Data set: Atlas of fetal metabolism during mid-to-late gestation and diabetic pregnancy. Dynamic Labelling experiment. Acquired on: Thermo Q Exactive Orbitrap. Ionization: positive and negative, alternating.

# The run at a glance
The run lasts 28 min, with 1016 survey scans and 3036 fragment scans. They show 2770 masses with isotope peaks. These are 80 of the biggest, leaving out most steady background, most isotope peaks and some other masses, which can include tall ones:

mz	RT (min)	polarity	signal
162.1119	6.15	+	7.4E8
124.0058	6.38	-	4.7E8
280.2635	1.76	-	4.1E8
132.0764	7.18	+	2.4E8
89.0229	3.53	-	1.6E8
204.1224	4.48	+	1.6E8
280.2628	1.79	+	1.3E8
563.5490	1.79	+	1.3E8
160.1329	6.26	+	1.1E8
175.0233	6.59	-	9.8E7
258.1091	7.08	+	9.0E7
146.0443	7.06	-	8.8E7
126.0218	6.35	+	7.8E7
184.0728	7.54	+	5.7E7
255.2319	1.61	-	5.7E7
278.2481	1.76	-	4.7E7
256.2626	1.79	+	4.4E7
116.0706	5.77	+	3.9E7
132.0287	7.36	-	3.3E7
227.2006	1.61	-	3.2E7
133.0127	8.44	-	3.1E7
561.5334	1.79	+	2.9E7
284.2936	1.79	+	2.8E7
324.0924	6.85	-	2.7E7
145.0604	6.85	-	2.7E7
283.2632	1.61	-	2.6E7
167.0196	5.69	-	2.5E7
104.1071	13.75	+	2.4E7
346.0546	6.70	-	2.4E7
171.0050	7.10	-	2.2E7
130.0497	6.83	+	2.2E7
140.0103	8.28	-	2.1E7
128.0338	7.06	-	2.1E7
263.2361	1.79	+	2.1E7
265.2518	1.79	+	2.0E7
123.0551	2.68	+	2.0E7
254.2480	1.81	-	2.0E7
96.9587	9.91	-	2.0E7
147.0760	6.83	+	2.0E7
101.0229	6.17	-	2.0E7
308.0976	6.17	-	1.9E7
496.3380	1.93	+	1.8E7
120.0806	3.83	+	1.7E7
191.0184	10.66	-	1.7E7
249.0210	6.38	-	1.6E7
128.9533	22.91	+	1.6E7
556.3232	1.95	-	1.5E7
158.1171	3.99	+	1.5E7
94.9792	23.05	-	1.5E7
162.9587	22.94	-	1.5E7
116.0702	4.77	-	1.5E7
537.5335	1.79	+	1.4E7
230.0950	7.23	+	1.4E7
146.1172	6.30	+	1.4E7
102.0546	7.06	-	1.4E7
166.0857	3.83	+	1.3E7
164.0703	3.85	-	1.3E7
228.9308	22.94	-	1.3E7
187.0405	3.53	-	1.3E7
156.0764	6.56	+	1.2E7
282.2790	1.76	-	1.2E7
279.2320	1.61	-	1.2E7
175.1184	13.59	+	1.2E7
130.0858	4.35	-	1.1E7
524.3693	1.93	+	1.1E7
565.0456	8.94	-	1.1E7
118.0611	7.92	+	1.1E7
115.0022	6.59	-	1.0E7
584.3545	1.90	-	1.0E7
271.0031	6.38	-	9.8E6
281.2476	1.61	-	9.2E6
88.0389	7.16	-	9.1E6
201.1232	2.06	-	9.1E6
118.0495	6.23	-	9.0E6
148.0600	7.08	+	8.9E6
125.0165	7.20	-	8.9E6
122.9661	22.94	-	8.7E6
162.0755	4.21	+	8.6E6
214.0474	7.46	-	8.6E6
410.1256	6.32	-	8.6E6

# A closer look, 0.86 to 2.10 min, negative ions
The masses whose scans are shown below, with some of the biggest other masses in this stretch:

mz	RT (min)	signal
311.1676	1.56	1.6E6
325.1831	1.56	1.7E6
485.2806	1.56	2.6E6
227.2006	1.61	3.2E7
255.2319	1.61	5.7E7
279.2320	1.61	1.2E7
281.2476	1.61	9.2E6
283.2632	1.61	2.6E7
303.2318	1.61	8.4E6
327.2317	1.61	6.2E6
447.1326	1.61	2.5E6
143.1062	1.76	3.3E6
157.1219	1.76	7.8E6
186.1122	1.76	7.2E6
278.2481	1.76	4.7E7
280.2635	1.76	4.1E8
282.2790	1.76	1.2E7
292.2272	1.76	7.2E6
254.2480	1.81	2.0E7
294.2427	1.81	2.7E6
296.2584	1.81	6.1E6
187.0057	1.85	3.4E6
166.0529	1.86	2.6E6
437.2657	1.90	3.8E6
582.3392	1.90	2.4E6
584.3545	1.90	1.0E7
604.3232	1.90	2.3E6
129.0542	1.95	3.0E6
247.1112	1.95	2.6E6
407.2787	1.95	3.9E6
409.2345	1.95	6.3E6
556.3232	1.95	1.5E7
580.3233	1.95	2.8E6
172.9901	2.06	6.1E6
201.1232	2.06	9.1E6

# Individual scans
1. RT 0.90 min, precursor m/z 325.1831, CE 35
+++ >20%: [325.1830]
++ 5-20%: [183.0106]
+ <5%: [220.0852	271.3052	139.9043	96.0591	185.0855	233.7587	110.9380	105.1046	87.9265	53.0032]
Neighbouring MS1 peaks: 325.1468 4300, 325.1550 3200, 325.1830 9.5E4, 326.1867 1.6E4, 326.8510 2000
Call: Best ion formula, uncertain: C18H29O3S-. This scan alone may not settle the call.

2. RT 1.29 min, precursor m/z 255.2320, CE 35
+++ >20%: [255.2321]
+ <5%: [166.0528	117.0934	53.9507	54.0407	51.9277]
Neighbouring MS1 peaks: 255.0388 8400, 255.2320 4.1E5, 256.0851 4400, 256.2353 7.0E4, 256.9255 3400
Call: The ion is C16H31O2-.

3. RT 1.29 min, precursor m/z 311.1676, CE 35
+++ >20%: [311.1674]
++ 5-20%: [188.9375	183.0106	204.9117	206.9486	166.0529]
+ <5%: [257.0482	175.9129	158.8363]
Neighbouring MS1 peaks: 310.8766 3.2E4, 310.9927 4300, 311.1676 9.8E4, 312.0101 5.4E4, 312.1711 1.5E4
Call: Likely formula C17H28O3S ([M-H]-, ion C17H27O3S-).

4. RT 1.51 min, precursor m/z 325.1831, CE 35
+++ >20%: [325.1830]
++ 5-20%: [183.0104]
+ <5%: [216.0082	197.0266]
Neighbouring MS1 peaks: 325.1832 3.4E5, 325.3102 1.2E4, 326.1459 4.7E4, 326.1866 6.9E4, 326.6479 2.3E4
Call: The ion is C18H29O3S-. This scan alone may not settle the call.

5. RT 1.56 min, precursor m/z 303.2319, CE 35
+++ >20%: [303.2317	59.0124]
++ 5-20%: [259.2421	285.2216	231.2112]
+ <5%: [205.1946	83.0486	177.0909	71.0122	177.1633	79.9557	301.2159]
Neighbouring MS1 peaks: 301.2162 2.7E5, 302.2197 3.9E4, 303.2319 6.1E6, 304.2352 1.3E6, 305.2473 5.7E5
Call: The ion is C20H31O2-. This scan alone may not settle the call.

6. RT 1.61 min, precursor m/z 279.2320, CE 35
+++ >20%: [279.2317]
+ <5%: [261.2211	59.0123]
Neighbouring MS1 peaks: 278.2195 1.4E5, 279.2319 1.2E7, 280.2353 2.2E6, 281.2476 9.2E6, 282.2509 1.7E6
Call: Likely the lipid FA 18:2 (C18H32O2, [M-H]-). Estimated probability 0.81.
Fragment ions: 279.2317 = precursor; 261.2211 = C18H29O- (loss of H2O)

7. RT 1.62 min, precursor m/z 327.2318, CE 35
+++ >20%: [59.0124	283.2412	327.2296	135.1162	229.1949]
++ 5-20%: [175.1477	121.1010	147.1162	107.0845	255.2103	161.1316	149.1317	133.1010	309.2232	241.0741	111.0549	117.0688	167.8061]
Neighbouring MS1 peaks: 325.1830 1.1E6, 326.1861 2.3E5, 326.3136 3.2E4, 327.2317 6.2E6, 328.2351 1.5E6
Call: The ion is C22H31O2-. This scan alone may not settle the call.

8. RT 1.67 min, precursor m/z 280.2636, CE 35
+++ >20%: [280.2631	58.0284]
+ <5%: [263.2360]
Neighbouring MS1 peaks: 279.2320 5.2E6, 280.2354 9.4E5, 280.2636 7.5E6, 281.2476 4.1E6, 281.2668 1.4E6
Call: The ion is C18H34NO-.

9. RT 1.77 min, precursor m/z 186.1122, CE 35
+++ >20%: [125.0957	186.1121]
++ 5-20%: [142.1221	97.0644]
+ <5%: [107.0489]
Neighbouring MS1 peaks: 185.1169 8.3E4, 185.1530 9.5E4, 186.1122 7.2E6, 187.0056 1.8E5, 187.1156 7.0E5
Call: The ion is C9H16NO3-. This scan alone may not settle the call.

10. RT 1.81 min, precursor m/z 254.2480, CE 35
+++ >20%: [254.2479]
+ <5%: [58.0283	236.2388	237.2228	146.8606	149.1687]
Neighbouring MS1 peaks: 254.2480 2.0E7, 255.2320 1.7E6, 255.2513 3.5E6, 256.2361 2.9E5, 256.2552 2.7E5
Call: Likely formula C16H33NO ([M-H]-, ion C16H32NO-).

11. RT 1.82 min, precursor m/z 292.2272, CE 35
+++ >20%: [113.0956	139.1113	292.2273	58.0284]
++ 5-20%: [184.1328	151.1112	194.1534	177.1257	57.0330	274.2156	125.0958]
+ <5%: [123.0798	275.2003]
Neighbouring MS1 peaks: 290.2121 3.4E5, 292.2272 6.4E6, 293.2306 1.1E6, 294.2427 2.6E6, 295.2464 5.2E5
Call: The ion is C18H30NO2-. Much of the strong signal is not assigned to this ion.

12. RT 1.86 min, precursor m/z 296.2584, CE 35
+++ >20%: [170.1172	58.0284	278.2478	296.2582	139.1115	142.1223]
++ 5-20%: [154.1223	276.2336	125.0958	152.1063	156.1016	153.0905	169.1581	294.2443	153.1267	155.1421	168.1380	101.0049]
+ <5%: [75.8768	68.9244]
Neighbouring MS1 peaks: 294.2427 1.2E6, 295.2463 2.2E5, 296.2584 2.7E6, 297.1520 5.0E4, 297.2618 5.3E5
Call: The ion is C18H34NO2-.

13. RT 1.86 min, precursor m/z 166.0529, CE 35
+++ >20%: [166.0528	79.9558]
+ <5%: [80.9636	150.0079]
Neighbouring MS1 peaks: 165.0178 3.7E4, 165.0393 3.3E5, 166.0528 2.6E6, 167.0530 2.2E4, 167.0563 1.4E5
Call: Likely inorganic or metal-containing ion. This scan alone may not settle the call. Estimated probability 0.78.

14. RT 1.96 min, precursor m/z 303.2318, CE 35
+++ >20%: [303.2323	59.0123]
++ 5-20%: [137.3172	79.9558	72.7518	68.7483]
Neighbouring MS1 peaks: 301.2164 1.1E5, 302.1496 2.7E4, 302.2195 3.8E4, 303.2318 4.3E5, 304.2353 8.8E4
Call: The ion is C20H31O2-. This scan alone may not settle the call.

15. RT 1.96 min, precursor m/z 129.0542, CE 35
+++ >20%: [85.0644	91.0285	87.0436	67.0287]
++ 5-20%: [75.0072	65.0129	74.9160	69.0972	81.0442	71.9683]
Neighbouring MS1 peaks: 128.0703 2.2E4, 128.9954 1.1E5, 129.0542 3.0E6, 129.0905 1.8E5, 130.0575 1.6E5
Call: Neutral losses: C2H2O to 87.0436, CO2 to 85.0644.

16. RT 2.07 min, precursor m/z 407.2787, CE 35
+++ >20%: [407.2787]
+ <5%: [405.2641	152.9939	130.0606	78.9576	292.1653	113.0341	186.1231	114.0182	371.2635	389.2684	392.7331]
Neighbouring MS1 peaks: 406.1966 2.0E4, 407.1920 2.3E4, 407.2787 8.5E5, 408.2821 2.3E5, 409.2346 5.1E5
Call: Likely formula C24H40O5 ([M-H]-, ion C24H39O5-).

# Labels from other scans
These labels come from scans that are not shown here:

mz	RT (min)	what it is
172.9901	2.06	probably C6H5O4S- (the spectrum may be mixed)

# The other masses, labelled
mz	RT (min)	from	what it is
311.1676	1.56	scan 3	probably C17H28O3S [M-H]-
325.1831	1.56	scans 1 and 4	tentatively C18H29O3S-
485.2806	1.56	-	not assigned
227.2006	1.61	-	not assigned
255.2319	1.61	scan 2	probably C16H31O2-
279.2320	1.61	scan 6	likely FA 18:2, C18H32O2 [M-H]-
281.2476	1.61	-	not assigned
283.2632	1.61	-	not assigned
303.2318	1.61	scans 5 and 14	probably C20H31O2-
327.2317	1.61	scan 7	probably C22H31O2-
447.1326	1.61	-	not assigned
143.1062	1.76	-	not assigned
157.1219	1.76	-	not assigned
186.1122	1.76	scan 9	probably C9H16NO3-
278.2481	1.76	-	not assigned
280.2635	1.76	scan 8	probably C18H34NO-
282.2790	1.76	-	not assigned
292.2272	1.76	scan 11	probably C18H30NO2- (the spectrum may be mixed)
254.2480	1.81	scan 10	probably C16H33NO [M-H]-
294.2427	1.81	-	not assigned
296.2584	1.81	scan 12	probably C18H34NO2-
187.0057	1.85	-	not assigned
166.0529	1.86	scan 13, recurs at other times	probably an inorganic or metal-containing ion (perhaps background, or a peak's tail)
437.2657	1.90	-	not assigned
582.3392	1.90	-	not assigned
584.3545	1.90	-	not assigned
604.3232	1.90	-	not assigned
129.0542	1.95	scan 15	not assigned
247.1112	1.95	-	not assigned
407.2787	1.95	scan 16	probably C24H40O5 [M-H]-
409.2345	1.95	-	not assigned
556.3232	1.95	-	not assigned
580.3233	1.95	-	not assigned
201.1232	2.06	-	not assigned